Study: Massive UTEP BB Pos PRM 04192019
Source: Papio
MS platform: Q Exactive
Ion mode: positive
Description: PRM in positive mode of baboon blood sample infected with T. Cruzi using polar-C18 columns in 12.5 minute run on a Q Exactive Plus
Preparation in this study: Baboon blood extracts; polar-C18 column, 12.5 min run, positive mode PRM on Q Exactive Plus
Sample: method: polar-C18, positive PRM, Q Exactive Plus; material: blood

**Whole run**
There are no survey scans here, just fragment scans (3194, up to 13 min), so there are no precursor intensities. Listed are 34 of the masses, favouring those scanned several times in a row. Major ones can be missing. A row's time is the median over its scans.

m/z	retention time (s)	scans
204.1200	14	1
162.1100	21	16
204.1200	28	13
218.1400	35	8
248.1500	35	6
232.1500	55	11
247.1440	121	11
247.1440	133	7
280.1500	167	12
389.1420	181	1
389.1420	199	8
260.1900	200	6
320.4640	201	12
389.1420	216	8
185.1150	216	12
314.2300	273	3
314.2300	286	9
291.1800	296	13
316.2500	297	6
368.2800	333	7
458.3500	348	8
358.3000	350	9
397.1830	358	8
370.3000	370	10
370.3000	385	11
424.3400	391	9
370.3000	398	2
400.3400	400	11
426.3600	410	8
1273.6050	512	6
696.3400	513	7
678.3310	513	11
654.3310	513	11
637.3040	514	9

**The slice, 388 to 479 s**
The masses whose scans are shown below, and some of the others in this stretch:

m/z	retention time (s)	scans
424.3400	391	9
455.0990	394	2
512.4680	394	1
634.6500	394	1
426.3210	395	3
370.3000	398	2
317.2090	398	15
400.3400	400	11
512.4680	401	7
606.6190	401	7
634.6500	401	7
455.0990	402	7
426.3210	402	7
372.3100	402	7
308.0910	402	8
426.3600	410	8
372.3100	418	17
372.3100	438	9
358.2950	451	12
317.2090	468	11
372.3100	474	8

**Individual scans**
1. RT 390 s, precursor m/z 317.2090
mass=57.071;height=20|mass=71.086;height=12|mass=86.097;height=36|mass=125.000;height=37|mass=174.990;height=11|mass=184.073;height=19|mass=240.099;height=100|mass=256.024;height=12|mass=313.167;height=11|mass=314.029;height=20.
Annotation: Fragments with one fitting formula: 86.097 C5H12N+, 71.086 C5H11+, 57.071 C4H9+.

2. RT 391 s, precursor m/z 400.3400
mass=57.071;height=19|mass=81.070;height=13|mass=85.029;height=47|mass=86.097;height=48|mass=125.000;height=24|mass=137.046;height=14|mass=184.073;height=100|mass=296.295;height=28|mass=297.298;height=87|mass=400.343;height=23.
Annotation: Fragments with one fitting formula: 86.097 C5H12N+, 85.029 C4H5O2+, 81.070 C6H9+, 57.071 C4H9+.

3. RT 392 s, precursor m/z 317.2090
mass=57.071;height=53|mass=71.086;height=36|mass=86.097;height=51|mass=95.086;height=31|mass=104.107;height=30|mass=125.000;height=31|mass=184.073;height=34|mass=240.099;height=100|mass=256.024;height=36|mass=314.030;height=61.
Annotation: Fragments with one fitting formula: 104.107 C5H14NO+, 95.086 C7H11+, 86.097 C5H12N+, 71.086 C5H11+, 57.071 C4H9+. Commonly read as 104.107 (choline), though other structures fit.

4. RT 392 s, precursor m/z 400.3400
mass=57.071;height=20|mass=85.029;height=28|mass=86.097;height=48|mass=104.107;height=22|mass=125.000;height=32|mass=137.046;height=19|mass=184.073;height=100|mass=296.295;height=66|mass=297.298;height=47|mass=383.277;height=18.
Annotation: Fragments with one fitting formula: 104.107 C5H14NO+, 86.097 C5H12N+, 85.029 C4H5O2+, 57.071 C4H9+. Commonly read as 104.107 (choline), though other structures fit.

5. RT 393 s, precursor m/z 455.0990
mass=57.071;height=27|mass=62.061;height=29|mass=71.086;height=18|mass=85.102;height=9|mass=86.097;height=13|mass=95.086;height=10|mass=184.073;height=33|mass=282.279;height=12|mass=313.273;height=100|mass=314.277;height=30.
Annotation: Fragments with one fitting formula: 95.086 C7H11+, 86.097 C5H12N+, 85.102 C6H13+, 71.086 C5H11+, 62.061 C2H8NO+, 57.071 C4H9+.

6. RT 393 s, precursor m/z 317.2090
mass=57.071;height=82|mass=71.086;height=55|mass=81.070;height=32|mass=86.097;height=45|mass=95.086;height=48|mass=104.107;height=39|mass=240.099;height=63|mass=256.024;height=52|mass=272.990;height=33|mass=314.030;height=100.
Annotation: Fragments with one fitting formula: 104.107 C5H14NO+, 95.086 C7H11+, 86.097 C5H12N+, 81.070 C6H9+, 71.086 C5H11+, 57.071 C4H9+. Commonly read as 104.107 (choline), though other structures fit.

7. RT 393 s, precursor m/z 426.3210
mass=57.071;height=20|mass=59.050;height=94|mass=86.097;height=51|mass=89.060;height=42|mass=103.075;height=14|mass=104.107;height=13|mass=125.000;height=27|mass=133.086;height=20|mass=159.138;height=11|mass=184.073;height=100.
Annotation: Fragments with one fitting formula: 104.107 C5H14NO+, 89.060 C4H9O2+, 86.097 C5H12N+, 59.050 C3H7O+, 57.071 C4H9+. Commonly read as 89.060 (polyethylene glycol unit), though other structures fit.

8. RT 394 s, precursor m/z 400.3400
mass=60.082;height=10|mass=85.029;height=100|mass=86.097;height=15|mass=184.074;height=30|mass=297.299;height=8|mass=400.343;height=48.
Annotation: Ion formula C23H46NO4+; adduct and structure open.
Fragment ions:
  60.082 C3H10N+
  85.029 C4H5O2+
  86.097 C5H12N+
  400.343 C23H46NO4+ (precursor)

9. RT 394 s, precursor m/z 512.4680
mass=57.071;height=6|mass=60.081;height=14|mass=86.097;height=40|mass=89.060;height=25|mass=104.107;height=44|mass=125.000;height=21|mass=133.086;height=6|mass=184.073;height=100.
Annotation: Fragments with one fitting formula: 104.107 C5H14NO+, 89.060 C4H9O2+, 86.097 C5H12N+, 60.081 C3H10N+, 57.071 C4H9+. Commonly read as 104.107 (choline), 89.060 (polyethylene glycol unit), though other structures fit.

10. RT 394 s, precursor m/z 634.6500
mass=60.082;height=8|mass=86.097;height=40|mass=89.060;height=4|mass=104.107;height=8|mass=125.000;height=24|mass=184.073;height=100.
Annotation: Fragments with one fitting formula: 104.107 C5H14NO+, 86.097 C5H12N+, 60.082 C3H10N+.

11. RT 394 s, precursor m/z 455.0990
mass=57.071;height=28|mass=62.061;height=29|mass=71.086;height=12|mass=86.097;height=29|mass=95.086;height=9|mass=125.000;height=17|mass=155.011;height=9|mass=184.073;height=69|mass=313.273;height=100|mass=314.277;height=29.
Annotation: Fragments with one fitting formula: 95.086 C7H11+, 86.097 C5H12N+, 71.086 C5H11+, 62.061 C2H8NO+, 57.071 C4H9+.

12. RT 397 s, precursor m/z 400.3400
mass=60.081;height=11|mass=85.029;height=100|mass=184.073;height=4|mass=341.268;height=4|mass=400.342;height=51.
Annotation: Ion formula C23H46NO4+; adduct and structure open.
Fragment ions:
  60.081 C3H10N+
  85.029 C4H5O2+
  341.268 C20H37O4+
  400.342 C23H46NO4+ (precursor)

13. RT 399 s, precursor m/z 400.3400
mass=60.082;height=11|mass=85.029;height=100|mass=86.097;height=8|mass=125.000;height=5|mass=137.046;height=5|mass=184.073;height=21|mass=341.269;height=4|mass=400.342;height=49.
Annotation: Level 3: CAR 16:0 | C23H45NO4 | [M+H]+. The spectrum gives chain length, not branching or attachment site.
Fragment ions:
  60.082 C3H10N+
  85.029 C4H5O2+
  86.097 C5H12N+
  341.269 C20H37O4+
  400.342 C23H46NO4+ (precursor)

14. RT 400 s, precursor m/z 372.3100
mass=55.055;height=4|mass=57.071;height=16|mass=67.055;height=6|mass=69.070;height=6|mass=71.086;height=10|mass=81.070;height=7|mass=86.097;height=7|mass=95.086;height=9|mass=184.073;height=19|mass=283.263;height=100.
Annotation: Ion formula C21H42NO4+; adduct and structure open.
Fragment ions:
  55.055 C4H7+
  57.071 C4H9+
  67.055 C5H7+
  69.070 C5H9+
  71.086 C5H11+
  81.070 C6H9+
  86.097 C5H12N+
  95.086 C7H11+
  283.263 C18H35O2+

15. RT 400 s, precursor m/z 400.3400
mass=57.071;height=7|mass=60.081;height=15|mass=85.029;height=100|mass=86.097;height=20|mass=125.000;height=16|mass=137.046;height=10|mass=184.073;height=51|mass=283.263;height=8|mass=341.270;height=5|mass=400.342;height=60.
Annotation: Level 3: CAR 16:0 | C23H45NO4 | [M+H]+. The spectrum gives chain length, not branching or attachment site.
Fragment ions:
  57.071 C4H9+
  60.081 C3H10N+
  85.029 C4H5O2+
  86.097 C5H12N+
  283.263 C18H35O2+
  341.270 C20H37O4+
  400.342 C23H46NO4+ (precursor)

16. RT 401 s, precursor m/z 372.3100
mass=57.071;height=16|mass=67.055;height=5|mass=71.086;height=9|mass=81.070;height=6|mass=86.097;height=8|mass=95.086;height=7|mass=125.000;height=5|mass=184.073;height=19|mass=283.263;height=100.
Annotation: Ion formula C21H42NO4+; adduct and structure open.
Fragment ions:
  57.071 C4H9+
  67.055 C5H7+
  71.086 C5H11+
  81.070 C6H9+
  86.097 C5H12N+
  95.086 C7H11+
  283.263 C18H35O2+

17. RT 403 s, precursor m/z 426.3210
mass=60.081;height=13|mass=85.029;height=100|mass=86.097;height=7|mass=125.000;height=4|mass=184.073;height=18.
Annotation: Lipid: CAR 17:2;O (C24H43NO5, [M+H]+).
Fragment ions:
  60.081 C3H10N+
  85.029 C4H5O2+
  86.097 C5H12N+

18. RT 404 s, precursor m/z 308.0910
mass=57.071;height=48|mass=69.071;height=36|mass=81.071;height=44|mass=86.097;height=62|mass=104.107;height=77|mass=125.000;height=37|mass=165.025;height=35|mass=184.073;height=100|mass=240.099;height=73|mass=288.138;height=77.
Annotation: Fragments with one fitting formula: 104.107 C5H14NO+, 86.097 C5H12N+, 81.071 C6H9+, 69.071 C5H9+, 57.071 C4H9+. Commonly read as 104.107 (choline), though other structures fit.

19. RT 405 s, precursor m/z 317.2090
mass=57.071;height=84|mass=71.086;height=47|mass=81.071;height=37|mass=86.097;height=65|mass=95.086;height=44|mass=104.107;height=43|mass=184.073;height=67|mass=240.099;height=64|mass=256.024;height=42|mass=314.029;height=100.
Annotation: Fragments with one fitting formula: 104.107 C5H14NO+, 95.086 C7H11+, 86.097 C5H12N+, 81.071 C6H9+, 71.086 C5H11+, 57.071 C4H9+. Commonly read as 104.107 (choline), though other structures fit.

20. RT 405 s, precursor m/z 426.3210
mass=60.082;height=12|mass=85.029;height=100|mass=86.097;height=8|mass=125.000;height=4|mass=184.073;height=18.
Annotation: CAR 17:2;O, C24H43NO5, [M+H]+; acylcarnitine by its class-specific fragments. Only the carbons, unsaturation and extra oxygens of the chain are known.
Fragment ions:
  60.082 C3H10N+
  85.029 C4H5O2+
  86.097 C5H12N+

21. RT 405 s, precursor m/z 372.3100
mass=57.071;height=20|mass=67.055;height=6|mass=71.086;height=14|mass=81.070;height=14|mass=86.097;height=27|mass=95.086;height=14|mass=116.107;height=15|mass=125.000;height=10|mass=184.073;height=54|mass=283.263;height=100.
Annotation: Fragments with one fitting formula: 95.086 C7H11+, 86.097 C5H12N+, 81.070 C6H9+, 71.086 C5H11+, 67.055 C5H7+, 57.071 C4H9+.

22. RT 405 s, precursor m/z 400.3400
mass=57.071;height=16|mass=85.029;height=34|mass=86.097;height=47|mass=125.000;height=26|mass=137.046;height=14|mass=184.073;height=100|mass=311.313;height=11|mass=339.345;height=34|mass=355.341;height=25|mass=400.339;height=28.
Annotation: Fragments with one fitting formula: 86.097 C5H12N+, 85.029 C4H5O2+, 57.071 C4H9+.

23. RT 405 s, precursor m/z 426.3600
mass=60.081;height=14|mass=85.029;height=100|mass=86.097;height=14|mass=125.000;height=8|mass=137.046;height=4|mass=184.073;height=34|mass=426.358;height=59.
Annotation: [M+H]+ of CAR 18:1, C25H47NO4 (rule-based lipid annotation). The chain is known only by its carbons and double bonds.
Fragment ions:
  60.081 C3H10N+
  85.029 C4H5O2+
  86.097 C5H12N+
  426.358 C25H48NO4+ (precursor)

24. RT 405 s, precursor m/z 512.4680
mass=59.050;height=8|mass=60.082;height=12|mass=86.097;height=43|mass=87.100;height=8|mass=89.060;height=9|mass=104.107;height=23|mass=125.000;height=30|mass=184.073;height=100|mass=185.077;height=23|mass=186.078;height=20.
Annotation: Fragments with one fitting formula: 104.107 C5H14NO+, 89.060 C4H9O2+, 86.097 C5H12N+, 60.082 C3H10N+, 59.050 C3H7O+. Commonly read as 104.107 (choline), though other structures fit.

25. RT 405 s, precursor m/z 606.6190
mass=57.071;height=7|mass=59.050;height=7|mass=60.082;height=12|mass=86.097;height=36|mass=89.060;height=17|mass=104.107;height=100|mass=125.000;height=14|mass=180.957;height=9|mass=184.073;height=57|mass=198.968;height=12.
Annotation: Fragments with one fitting formula: 104.107 C5H14NO+, 89.060 C4H9O2+, 86.097 C5H12N+, 60.082 C3H10N+, 59.050 C3H7O+, 57.071 C4H9+. Commonly read as 104.107 (choline), 89.060 (polyethylene glycol unit), though other structures fit.

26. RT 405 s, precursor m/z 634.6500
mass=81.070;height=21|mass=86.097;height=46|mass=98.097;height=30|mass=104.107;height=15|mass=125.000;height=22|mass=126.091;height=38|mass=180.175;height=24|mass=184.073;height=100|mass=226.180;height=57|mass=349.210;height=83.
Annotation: Fragments with one fitting formula: 104.107 C5H14NO+, 98.097 C6H12N+, 86.097 C5H12N+, 81.070 C6H9+.

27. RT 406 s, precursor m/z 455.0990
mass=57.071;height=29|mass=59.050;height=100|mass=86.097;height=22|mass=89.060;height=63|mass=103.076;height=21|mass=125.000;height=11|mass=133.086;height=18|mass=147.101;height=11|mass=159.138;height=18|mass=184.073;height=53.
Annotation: Fragments with one fitting formula: 89.060 C4H9O2+, 86.097 C5H12N+, 59.050 C3H7O+, 57.071 C4H9+. Commonly read as 89.060 (polyethylene glycol unit), though other structures fit.

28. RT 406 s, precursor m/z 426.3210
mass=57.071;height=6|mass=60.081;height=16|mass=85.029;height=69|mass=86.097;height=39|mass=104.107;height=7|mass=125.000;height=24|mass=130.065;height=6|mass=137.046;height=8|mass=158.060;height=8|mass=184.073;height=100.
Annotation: [M+H]+ of CAR 17:2;O, C24H43NO5 (rule-based lipid annotation).
Fragment ions:
  57.071 C4H9+
  60.081 C3H10N+
  85.029 C4H5O2+
  86.097 C5H12N+
  104.107 C5H14NO+
  130.065 C9H8N+
  137.046 C4H9O5+
  158.060 C10H8NO+

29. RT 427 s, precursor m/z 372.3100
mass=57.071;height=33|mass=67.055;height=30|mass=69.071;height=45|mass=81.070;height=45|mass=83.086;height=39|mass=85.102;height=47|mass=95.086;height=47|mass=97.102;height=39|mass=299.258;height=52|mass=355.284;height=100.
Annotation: Ion formula C21H42NO4+; adduct and structure open.
Fragment ions:
  57.071 C4H9+
  67.055 C5H7+
  69.071 C5H9+
  81.070 C6H9+
  83.086 C6H11+
  85.102 C6H13+
  95.086 C7H11+
  97.102 C7H13+
  299.258 C18H35O3+
  355.284 C21H39O4+

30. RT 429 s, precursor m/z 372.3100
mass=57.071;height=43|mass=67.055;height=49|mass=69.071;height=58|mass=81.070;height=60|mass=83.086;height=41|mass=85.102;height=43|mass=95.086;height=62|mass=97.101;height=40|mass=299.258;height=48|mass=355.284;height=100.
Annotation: Ion formula C21H42NO4+; adduct and structure open.
Fragment ions:
  57.071 C4H9+
  67.055 C5H7+
  69.071 C5H9+
  81.070 C6H9+
  83.086 C6H11+
  85.102 C6H13+
  95.086 C7H11+
  97.101 C7H13+
  299.258 C18H35O3+
  355.284 C21H39O4+

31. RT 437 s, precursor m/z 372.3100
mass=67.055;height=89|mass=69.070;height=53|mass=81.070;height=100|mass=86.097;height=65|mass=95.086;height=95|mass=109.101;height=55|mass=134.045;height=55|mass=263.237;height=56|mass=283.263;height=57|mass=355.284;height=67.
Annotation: The ion is best explained as C21H42NO4+.
Fragment ions:
  67.055 C5H7+
  69.070 C5H9+
  81.070 C6H9+
  95.086 C7H11+
  109.101 C8H13+
  263.237 C18H31O+
  283.263 C18H35O2+
  355.284 C21H39O4+

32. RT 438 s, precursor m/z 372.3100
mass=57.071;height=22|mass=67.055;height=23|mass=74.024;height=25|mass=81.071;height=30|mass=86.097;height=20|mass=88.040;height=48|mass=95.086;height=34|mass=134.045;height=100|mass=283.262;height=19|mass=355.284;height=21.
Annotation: Ion formula C21H42NO4+; adduct and structure open.
Fragment ions:
  57.071 C4H9+
  67.055 C5H7+
  74.024 C2H4NO2+
  81.071 C6H9+
  86.097 C5H12N+
  88.040 C3H6NO2+
  95.086 C7H11+
  134.045 C4H8NO4+
  283.262 C18H35O2+
  355.284 C21H39O4+

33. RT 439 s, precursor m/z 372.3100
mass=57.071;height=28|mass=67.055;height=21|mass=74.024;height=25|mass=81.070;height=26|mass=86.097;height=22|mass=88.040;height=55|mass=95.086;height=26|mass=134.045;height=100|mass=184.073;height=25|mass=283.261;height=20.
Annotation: Ion formula C21H42NO4+; adduct and structure open.
Fragment ions:
  57.071 C4H9+
  67.055 C5H7+
  74.024 C2H4NO2+
  81.070 C6H9+
  86.097 C5H12N+
  88.040 C3H6NO2+
  95.086 C7H11+
  134.045 C4H8NO4+
  283.261 C18H35O2+

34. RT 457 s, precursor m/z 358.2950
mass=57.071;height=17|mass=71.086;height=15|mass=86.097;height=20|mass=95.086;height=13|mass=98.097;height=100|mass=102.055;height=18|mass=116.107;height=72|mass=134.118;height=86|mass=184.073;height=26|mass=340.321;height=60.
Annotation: Ion formula C20H40NO4+; adduct and structure open.
Fragment ions:
  57.071 C4H9+
  71.086 C5H11+
  86.097 C5H12N+
  95.086 C7H11+
  98.097 C6H12N+
  102.055 C4H8NO2+
  116.107 C6H14NO+
  134.118 C6H16NO2+

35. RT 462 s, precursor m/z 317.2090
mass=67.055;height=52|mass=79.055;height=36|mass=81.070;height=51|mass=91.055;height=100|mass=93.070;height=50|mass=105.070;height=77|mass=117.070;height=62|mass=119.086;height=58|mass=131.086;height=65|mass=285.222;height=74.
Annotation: Best ion formula, uncertain: C20H29O3+.
Fragment ions:
  67.055 C5H7+
  79.055 C6H7+
  81.070 C6H9+
  91.055 C7H7+
  93.070 C7H9+
  105.070 C8H9+
  117.070 C9H9+
  119.086 C9H11+
  131.086 C10H11+

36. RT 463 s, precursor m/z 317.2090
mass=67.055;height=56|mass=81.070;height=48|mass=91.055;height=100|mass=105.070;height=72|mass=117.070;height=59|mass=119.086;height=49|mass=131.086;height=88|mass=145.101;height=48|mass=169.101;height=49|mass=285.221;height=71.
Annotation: Best ion formula, uncertain: C20H29O3+.
Fragment ions:
  67.055 C5H7+
  81.070 C6H9+
  91.055 C7H7+
  105.070 C8H9+
  117.070 C9H9+
  119.086 C9H11+
  131.086 C10H11+
  145.101 C11H13+
  169.101 C13H13+

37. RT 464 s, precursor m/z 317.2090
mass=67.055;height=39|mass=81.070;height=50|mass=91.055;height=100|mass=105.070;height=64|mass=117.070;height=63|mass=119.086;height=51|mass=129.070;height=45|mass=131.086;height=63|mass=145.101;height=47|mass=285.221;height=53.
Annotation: Best ion formula, uncertain: C20H29O3+.
Fragment ions:
  67.055 C5H7+
  81.070 C6H9+
  91.055 C7H7+
  105.070 C8H9+
  117.070 C9H9+
  119.086 C9H11+
  129.070 C10H9+
  131.086 C10H11+
  145.101 C11H13+

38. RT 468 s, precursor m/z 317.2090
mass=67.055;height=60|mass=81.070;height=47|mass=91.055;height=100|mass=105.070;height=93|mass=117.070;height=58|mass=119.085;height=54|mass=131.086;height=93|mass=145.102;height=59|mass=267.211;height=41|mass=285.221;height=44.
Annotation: Best ion formula, uncertain: C20H29O3+.
Fragment ions:
  67.055 C5H7+
  81.070 C6H9+
  91.055 C7H7+
  105.070 C8H9+
  117.070 C9H9+
  119.085 C9H11+
  131.086 C10H11+
  145.102 C11H13+

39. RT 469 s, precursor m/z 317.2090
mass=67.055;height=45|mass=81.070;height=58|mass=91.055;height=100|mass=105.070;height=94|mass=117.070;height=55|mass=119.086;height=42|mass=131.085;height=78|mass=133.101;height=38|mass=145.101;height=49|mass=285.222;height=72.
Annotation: Best ion formula, uncertain: C20H29O3+.
Fragment ions:
  67.055 C5H7+
  81.070 C6H9+
  91.055 C7H7+
  105.070 C8H9+
  117.070 C9H9+
  119.086 C9H11+
  131.085 C10H11+
  133.101 C10H13+
  145.101 C11H13+

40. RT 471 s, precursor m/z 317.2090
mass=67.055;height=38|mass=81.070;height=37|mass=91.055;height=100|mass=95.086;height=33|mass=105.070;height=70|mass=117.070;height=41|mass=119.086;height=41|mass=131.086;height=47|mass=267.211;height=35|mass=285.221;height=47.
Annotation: Best ion formula, uncertain: C20H29O3+.
Fragment ions:
  67.055 C5H7+
  81.070 C6H9+
  91.055 C7H7+
  95.086 C7H11+
  105.070 C8H9+
  117.070 C9H9+
  119.086 C9H11+
  131.086 C10H11+

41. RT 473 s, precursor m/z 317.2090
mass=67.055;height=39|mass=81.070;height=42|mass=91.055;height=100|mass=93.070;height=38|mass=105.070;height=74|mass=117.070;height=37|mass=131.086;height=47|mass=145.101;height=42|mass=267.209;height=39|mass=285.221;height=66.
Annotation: Best ion formula, uncertain: C20H29O3+.
Fragment ions:
  67.055 C5H7+
  81.070 C6H9+
  91.055 C7H7+
  93.070 C7H9+
  105.070 C8H9+
  117.070 C9H9+
  131.086 C10H11+
  145.101 C11H13+

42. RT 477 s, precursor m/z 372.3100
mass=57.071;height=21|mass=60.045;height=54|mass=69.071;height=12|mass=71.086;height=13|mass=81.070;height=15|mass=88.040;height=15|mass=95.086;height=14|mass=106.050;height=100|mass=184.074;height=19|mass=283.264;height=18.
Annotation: Formula C21H41NO4, ion [M+H]+. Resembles Ser-C18:0 (CCCCCCCCCCCCCCCCCC(=O)NC(CO)C(=O)O) but not peak for peak; possibly an isomer. Branching and double-bond position are not determined by this spectrum.
Fragment ions:
  57.071 C4H9+
  60.045 C2H6NO+
  71.086 C5H11+
  81.070 C6H9+
  88.040 C3H6NO2+
  95.086 C7H11+
  106.050 C3H8NO3+

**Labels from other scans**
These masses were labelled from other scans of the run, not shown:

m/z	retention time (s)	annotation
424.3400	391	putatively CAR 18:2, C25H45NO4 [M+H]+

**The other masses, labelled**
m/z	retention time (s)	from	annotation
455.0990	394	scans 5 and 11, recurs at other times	unknown (perhaps background, or a peak's tail)
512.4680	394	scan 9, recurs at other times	unknown (perhaps background, or a peak's tail)
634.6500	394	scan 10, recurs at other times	unknown (perhaps background, or a peak's tail)
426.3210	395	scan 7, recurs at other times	unknown (perhaps background, or a peak's tail)
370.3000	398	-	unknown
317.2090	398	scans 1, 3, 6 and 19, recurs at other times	unknown (perhaps background, or a peak's tail)
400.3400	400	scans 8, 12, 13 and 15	CAR 16:0, C23H45NO4 [M+H]+
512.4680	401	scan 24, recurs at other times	unknown (perhaps background, or a peak's tail)
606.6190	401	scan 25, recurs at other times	unknown (perhaps background, or a peak's tail)
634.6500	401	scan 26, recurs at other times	unknown (perhaps background, or a peak's tail)
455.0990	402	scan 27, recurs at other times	unknown (perhaps background, or a peak's tail)
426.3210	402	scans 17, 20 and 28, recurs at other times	CAR 17:2;O, C24H43NO5 [M+H]+ (perhaps background, or a peak's tail)
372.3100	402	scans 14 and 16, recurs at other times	C21H42NO4+ (perhaps background, or a peak's tail)
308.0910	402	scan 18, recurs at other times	unknown (perhaps background, or a peak's tail)
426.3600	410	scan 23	CAR 18:1, C25H47NO4 [M+H]+
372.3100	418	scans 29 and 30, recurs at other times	C21H42NO4+ (perhaps background, or a peak's tail)
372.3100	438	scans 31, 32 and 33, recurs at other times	C21H42NO4+ (perhaps background, or a peak's tail)
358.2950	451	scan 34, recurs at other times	C20H40NO4+ (perhaps background, or a peak's tail)
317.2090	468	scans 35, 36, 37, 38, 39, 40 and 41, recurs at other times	tentatively C20H29O3+ (perhaps background, or a peak's tail)
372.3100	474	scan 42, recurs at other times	tentatively Ser-C18:0 or an isomer, C21H41NO4 [M+H]+ (perhaps background, or a peak's tail)